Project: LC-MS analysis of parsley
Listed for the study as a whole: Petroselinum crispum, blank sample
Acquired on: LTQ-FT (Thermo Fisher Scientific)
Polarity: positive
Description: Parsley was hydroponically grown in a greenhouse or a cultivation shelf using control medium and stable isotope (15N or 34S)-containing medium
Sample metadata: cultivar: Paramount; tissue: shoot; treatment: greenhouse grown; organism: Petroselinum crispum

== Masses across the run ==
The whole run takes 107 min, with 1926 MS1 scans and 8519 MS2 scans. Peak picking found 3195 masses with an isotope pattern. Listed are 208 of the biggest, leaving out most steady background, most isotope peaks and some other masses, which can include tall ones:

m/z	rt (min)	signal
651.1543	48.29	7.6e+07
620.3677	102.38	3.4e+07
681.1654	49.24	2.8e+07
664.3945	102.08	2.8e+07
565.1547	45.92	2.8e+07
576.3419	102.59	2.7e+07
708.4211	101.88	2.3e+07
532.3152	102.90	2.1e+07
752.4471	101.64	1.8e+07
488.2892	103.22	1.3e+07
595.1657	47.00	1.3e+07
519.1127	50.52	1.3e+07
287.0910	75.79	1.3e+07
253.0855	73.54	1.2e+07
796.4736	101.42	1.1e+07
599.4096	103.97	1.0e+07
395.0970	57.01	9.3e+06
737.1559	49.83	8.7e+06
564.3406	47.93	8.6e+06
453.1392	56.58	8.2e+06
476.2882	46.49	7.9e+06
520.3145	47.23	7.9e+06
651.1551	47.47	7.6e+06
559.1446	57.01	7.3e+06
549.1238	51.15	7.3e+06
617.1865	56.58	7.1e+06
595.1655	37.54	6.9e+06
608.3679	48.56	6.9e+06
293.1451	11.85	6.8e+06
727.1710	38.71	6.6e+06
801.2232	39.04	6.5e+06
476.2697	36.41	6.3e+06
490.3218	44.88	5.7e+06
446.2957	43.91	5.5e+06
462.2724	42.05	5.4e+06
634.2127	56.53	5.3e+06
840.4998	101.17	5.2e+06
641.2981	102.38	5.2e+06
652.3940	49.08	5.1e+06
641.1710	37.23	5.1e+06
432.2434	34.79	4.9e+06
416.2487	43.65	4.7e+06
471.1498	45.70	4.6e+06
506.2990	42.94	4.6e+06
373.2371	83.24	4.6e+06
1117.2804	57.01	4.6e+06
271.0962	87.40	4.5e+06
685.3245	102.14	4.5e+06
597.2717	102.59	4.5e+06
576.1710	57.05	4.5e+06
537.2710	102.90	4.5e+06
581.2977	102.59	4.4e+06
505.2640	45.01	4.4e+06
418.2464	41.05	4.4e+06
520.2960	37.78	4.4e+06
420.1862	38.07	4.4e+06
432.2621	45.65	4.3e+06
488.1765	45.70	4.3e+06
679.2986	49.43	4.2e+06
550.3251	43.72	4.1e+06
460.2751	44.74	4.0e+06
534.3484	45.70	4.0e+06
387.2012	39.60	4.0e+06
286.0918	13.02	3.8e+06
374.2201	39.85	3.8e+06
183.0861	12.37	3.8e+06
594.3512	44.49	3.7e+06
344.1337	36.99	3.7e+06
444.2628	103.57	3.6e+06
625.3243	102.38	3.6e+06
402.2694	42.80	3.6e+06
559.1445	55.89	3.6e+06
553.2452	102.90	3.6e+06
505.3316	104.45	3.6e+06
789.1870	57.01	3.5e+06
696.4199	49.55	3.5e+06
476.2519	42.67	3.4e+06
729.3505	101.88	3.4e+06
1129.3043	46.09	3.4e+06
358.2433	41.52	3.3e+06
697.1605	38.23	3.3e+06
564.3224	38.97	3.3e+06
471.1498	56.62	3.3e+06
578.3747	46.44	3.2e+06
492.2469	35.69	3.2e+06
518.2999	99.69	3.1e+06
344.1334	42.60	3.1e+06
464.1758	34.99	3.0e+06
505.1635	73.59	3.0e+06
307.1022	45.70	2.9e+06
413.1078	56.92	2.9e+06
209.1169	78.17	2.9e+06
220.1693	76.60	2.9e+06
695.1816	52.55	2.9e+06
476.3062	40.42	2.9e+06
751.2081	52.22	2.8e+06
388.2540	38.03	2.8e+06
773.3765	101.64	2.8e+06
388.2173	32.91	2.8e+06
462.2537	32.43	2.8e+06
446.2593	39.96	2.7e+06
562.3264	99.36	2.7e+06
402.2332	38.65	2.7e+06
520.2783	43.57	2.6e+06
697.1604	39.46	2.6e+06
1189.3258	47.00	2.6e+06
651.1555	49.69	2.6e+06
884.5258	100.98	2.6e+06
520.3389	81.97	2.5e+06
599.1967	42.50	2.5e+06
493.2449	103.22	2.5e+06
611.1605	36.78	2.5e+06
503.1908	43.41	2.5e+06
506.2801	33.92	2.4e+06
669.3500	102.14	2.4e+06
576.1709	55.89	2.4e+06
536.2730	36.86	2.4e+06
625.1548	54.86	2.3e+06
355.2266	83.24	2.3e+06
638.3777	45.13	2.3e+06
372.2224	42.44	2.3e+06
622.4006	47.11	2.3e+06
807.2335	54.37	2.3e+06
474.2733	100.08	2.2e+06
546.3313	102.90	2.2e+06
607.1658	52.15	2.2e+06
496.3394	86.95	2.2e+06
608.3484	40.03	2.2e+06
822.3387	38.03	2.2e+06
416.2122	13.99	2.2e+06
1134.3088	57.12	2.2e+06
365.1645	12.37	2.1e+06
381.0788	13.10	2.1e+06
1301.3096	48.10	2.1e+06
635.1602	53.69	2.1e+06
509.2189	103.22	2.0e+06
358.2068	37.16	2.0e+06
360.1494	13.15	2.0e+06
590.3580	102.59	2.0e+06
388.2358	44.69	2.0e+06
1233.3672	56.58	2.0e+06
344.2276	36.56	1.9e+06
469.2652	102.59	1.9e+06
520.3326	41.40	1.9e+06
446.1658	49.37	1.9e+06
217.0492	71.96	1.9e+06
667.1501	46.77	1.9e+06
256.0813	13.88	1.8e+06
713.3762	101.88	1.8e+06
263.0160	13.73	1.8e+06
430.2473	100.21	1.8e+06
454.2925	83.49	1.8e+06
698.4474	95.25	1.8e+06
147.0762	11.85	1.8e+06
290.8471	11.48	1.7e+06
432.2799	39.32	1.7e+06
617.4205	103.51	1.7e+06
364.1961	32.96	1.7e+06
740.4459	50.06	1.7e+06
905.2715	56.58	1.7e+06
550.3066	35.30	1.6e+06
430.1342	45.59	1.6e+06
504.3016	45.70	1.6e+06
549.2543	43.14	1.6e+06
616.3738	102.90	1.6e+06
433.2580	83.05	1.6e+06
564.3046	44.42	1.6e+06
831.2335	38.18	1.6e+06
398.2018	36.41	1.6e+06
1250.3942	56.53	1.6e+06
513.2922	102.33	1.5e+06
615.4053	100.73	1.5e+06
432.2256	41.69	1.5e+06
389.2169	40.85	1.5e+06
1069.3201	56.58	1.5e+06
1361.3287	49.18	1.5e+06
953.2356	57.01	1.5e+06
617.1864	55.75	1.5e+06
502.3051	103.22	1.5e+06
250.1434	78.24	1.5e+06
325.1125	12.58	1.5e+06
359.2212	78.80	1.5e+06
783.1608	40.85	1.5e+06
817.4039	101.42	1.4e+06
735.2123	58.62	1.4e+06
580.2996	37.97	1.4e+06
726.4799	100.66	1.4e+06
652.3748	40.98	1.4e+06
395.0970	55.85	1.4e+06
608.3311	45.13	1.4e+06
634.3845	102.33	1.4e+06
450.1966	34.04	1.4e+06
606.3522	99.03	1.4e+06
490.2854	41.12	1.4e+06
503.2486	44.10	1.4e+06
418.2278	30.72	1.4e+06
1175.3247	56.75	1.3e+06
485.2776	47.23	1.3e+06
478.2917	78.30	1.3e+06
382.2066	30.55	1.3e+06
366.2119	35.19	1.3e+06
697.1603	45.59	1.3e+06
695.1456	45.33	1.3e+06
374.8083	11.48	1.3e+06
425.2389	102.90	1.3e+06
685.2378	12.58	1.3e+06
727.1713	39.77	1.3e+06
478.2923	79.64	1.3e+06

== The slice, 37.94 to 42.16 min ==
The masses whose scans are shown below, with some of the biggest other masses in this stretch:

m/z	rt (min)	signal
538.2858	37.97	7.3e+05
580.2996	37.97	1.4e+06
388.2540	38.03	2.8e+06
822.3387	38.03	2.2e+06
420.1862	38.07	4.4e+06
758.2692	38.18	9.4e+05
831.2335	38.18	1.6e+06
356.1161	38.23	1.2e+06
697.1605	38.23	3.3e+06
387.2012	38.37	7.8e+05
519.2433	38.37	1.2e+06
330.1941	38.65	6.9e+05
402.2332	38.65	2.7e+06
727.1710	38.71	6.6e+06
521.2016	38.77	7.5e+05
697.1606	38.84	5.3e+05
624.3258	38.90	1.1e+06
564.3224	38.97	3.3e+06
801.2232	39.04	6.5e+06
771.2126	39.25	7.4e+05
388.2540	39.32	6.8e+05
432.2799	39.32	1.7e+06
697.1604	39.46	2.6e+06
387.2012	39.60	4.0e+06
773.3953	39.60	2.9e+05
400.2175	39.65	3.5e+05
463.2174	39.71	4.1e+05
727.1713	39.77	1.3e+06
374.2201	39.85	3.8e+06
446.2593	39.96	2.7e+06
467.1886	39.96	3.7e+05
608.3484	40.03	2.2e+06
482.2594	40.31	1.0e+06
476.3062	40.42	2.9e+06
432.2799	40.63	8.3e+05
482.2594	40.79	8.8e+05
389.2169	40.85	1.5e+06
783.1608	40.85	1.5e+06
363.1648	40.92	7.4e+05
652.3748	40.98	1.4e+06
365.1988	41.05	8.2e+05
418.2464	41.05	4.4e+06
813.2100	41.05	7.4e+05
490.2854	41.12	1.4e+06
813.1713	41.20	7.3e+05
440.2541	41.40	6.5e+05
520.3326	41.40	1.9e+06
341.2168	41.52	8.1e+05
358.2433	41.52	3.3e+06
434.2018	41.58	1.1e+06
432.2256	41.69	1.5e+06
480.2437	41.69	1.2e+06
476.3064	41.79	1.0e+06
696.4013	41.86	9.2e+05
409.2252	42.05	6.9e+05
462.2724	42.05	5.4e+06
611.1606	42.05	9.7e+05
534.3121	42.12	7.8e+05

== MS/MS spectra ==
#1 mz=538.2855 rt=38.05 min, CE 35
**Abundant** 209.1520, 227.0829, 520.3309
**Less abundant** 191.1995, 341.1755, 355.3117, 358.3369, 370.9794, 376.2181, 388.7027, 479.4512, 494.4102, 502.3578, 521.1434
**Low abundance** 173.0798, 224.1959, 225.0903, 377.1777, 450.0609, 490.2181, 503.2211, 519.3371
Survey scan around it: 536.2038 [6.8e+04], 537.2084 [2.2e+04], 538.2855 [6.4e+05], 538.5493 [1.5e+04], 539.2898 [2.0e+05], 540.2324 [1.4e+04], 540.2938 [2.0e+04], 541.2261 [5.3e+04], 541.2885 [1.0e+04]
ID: Ion formula probably C24H44NO12+. Some main peaks are unassigned, so the spectrum may be mixed.

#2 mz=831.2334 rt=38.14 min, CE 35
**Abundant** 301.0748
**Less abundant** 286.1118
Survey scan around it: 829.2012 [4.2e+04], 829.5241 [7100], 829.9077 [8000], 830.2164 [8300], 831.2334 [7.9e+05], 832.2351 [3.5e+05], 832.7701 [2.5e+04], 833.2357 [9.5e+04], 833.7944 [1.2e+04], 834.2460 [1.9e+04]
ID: Ion formula probably C39H43O20+. A better scan would help confirm this.

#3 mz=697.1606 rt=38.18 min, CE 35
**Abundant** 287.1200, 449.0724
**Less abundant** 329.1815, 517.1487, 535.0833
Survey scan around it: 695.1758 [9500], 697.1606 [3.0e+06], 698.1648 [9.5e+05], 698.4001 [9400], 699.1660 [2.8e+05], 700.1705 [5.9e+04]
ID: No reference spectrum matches. Tentative formulas, best first: C22H39N2O19P2+, score 0.21.

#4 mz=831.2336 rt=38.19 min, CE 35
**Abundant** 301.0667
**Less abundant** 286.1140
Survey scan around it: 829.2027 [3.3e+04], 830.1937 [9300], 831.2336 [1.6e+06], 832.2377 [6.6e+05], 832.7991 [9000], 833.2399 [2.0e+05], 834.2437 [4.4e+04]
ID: Ion formula probably C39H43O20+. A better scan would help confirm this.

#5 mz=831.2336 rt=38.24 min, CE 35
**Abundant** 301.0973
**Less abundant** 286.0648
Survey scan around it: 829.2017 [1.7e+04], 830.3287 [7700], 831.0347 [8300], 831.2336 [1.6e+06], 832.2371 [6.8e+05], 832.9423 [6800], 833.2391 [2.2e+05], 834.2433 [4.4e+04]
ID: Ion formula probably C39H43O20+. A better scan would help confirm this. Some main peaks are unassigned, so the spectrum may be mixed.

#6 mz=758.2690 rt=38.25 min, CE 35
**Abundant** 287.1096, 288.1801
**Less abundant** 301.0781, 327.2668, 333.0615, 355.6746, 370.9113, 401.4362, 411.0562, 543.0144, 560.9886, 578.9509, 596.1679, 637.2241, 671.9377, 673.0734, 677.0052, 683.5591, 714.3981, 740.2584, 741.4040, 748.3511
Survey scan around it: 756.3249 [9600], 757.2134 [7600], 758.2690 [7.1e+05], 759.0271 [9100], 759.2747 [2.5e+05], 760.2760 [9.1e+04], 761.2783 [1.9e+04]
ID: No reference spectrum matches. Tentative formulas, best first: C28H49NNaO21+, score 0.16. Neutral losses: H2O to 740.2584.

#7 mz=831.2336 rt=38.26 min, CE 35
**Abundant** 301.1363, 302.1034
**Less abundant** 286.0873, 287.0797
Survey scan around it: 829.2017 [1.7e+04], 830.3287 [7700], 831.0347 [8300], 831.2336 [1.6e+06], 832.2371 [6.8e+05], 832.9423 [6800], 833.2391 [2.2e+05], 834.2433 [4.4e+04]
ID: Ion formula probably C39H43O20+. A better scan would help confirm this. Some main peaks are unassigned, so the spectrum may be mixed.

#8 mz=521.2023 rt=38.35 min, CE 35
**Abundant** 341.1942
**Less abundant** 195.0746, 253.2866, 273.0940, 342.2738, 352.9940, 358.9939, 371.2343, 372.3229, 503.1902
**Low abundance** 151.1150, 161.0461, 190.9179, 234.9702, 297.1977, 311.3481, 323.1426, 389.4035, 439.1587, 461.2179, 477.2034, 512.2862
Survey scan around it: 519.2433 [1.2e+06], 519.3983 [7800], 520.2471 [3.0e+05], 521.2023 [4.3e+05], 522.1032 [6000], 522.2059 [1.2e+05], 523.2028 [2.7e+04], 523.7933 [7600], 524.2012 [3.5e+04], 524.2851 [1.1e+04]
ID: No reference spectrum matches. Tentative formulas, best first: C20H34N4O10P+, score 0.11.

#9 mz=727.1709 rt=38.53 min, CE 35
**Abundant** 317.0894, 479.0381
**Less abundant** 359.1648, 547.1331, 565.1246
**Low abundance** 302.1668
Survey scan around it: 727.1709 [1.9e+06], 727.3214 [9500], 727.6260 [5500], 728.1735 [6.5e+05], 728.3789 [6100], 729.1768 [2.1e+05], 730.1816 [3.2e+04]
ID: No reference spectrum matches. Tentative formulas, best first: C25H36N4O19P+, score 0.21.

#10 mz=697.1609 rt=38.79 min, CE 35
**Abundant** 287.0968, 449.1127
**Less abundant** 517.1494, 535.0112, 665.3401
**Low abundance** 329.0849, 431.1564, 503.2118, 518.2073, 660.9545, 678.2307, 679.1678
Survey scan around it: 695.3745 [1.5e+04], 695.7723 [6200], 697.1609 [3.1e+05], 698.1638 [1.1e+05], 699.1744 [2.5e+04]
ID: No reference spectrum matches. Tentative formulas, best first: C22H39N2O19P2+, score 0.11.

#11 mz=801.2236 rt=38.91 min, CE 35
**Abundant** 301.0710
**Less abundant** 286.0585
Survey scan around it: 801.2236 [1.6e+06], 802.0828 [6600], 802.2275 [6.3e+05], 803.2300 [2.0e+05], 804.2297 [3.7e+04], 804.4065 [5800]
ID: Ion formula probably C38H41O19+. Confidence 0.62.
Peaks:
- 301.0710: C16H13O6+

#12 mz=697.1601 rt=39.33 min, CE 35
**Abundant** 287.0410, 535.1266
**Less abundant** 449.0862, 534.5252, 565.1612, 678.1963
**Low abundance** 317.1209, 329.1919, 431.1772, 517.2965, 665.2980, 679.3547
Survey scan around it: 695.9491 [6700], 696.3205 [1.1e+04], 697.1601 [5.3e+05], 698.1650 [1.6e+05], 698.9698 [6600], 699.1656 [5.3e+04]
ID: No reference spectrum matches. Tentative formulas, best first: C24H34N4O18P+, score 0.15.

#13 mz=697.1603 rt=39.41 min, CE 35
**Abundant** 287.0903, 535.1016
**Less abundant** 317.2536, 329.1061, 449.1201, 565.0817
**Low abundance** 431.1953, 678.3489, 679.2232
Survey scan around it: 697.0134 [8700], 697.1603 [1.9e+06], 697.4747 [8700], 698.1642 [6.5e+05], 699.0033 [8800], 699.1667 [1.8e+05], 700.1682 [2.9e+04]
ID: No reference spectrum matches. Tentative formulas, best first: C24H34N4O18P+, score 0.08.

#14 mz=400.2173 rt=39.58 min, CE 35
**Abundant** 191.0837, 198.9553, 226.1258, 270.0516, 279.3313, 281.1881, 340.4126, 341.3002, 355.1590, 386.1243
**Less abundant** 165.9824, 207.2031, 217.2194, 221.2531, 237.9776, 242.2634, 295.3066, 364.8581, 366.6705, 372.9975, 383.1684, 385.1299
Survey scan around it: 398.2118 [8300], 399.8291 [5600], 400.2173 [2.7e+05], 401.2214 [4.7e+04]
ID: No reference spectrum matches. No formula scored well. Neutral losses: C2H7N to 355.1590.

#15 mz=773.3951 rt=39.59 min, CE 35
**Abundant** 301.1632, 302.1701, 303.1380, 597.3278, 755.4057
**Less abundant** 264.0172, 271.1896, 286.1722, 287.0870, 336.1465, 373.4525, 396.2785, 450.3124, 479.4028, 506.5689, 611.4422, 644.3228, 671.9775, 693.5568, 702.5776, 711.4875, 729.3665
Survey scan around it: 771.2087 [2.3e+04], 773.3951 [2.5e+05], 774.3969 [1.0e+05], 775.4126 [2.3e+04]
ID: Ion formula probably C38H61O16+.

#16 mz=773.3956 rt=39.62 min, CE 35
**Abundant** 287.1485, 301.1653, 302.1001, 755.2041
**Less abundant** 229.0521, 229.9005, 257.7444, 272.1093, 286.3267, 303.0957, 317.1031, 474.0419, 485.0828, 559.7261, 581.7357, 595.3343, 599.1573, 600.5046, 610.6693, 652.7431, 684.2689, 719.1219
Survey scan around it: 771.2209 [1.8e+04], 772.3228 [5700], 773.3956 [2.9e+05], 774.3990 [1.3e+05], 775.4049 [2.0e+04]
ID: Ion formula probably C38H61O16+. Some main peaks are unassigned, so the spectrum may be mixed.

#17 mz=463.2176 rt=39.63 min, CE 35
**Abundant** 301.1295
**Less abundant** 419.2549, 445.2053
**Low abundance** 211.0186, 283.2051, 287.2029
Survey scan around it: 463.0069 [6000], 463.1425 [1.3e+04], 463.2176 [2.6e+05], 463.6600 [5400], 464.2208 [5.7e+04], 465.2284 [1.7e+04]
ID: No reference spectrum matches. Tentative formulas, best first: C21H35O11+, score 0.92. The first would be C21H34O11 as [M+H]+. If C21H35O11+: fragment formulas: 445.2053 C21H33O10+, 301.1295 C14H21O7+.

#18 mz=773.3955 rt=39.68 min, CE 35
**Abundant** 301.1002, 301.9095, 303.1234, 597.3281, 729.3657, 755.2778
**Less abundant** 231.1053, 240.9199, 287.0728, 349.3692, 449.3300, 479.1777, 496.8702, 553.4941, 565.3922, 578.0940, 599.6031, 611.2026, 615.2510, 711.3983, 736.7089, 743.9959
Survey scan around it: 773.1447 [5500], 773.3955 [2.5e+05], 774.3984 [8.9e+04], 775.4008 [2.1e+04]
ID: Ion formula probably C38H61O16+. A better scan would help confirm this.

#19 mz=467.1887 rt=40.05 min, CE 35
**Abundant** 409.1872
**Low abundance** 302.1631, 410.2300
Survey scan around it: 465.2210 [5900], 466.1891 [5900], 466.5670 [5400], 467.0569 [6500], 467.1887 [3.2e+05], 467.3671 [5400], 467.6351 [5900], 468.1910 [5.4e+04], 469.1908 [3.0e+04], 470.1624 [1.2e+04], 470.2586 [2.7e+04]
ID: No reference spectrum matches. Tentative formulas, best first: C21H32NaO10+, score 0.28.

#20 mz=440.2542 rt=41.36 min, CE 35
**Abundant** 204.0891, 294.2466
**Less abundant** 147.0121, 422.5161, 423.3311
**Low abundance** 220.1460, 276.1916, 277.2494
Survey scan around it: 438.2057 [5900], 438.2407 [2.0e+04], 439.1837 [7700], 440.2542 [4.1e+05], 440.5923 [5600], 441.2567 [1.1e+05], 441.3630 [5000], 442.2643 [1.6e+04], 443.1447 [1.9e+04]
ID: Ion formula probably C25H34N3O4+. A better scan would help confirm this. Confidence 0.70.
Peaks:
- 204.0891: C11H12N2O2+•

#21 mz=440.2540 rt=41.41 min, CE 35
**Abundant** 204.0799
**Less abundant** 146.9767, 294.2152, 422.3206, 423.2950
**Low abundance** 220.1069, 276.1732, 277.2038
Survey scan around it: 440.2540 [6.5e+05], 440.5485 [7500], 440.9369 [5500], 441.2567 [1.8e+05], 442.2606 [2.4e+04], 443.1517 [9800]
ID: Ion formula probably C25H34N3O4+. A better scan would help confirm this. Confidence 0.70.
Peaks:
- 204.0799: C15H10N+

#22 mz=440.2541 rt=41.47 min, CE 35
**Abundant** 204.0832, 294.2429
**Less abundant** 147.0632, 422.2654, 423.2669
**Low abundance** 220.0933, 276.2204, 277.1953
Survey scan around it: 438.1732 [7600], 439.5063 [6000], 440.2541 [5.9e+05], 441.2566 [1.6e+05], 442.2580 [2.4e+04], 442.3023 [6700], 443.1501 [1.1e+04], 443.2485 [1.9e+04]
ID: Ion formula probably C25H34N3O4+. A better scan would help confirm this. Some main peaks are unassigned, so the spectrum may be mixed.

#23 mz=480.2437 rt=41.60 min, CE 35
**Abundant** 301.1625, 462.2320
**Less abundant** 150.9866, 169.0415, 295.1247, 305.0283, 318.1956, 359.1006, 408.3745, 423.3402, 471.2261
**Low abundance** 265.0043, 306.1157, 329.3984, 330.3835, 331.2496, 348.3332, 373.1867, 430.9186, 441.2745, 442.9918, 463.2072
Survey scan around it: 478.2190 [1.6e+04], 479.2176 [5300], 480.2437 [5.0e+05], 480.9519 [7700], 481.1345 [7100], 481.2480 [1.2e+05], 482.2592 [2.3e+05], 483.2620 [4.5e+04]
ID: Ion formula probably C21H38NO11+.

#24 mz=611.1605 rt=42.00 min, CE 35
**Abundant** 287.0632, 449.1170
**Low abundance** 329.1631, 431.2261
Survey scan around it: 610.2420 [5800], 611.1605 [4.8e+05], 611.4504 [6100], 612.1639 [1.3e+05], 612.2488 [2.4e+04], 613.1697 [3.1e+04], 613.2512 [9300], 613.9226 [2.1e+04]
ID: Ion formula C27H31O16+; adduct and structure open. A better scan would help confirm this.

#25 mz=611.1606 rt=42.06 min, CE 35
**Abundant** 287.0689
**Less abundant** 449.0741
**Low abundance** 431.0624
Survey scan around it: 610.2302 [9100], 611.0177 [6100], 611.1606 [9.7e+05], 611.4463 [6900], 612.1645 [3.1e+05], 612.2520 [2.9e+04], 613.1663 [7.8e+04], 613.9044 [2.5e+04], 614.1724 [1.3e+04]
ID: Ion formula C27H31O16+; adduct and structure open. A better scan would help confirm this.

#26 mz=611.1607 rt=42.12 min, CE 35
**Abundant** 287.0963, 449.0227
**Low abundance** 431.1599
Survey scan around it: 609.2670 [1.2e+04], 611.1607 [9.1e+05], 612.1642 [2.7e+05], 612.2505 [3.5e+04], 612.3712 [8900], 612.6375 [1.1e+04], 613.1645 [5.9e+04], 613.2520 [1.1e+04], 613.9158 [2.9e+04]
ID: Ion formula C27H31O16+; adduct and structure open. Confidence 0.99.
Peaks:
- 287.0963: C9H19O10+

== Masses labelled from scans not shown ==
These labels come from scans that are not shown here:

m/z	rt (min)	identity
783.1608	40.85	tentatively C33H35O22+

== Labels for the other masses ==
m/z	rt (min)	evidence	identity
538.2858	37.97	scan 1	tentatively C24H44NO12+ (the spectrum may be mixed)
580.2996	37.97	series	likely a PEG-type polymer or detergent, in a series with steps of C2H4O
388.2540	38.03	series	likely a PEG-type polymer or detergent, in a series with steps of C2H4O
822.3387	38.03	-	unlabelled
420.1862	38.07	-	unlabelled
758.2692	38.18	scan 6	unlabelled
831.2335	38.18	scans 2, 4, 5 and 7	tentatively C39H43O20+
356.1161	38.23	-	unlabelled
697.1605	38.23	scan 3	unlabelled
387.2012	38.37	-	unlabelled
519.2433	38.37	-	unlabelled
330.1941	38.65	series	likely a PEG-type polymer or detergent, in a series with steps of C2H4O
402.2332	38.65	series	likely a PEG-type polymer or detergent, in a series with steps of C2H4O
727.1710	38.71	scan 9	unlabelled
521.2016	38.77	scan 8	unlabelled
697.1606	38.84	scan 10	unlabelled
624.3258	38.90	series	likely a PEG-type polymer or detergent, in a series with steps of C2H4O
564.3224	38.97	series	likely a PEG-type polymer or detergent, in a series with steps of C2H4O
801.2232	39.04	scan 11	tentatively C38H41O19+
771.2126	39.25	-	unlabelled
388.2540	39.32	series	likely a PEG-type polymer or detergent, in a series with steps of C2H4O
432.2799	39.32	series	likely a PEG-type polymer or detergent, in a series with steps of C2H4O
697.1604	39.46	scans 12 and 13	unlabelled
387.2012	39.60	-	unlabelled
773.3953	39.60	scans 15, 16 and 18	tentatively C38H61O16+
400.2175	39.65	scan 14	unlabelled
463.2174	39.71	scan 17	unlabelled
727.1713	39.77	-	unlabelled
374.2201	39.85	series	likely a PEG-type polymer or detergent, in a series with steps of C2H4O
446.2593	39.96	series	likely a PEG-type polymer or detergent, in a series with steps of C2H4O
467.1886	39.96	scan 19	unlabelled
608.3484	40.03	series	likely a PEG-type polymer or detergent, in a series with steps of C2H4O
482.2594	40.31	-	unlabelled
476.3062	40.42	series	likely a PEG-type polymer or detergent, in a series with steps of C2H4O
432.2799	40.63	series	likely a PEG-type polymer or detergent, in a series with steps of C2H4O
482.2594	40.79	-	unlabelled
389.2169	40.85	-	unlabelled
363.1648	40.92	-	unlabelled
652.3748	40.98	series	likely a PEG-type polymer or detergent, in a series with steps of C2H4O
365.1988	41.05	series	likely a PEG-type polymer or detergent, in a series with steps of C2H4O
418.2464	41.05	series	likely a PEG-type polymer or detergent, in a series with steps of C2H4O
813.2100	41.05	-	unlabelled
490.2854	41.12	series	likely a PEG-type polymer or detergent, in a series with steps of C2H4O
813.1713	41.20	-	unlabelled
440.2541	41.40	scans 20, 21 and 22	tentatively C25H34N3O4+
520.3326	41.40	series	likely a PEG-type polymer or detergent, in a series with steps of C2H4O
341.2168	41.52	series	likely a PEG-type polymer or detergent, in a series with steps of C2H4O
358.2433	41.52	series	likely a PEG-type polymer or detergent, in a series with steps of C2H4O
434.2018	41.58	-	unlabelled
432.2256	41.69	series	likely a PEG-type polymer or detergent, in a series with steps of C2H4O
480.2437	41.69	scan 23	tentatively C21H38NO11+
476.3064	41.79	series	likely a PEG-type polymer or detergent, in a series with steps of C2H4O
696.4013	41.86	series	likely a PEG-type polymer or detergent, in a series with steps of C2H4O
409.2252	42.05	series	likely a PEG-type polymer or detergent, in a series with steps of C2H4O
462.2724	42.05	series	likely a PEG-type polymer or detergent, in a series with steps of C2H4O
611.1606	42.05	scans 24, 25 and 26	probably C27H31O16+
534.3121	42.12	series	likely a PEG-type polymer or detergent, in a series with steps of C2H4O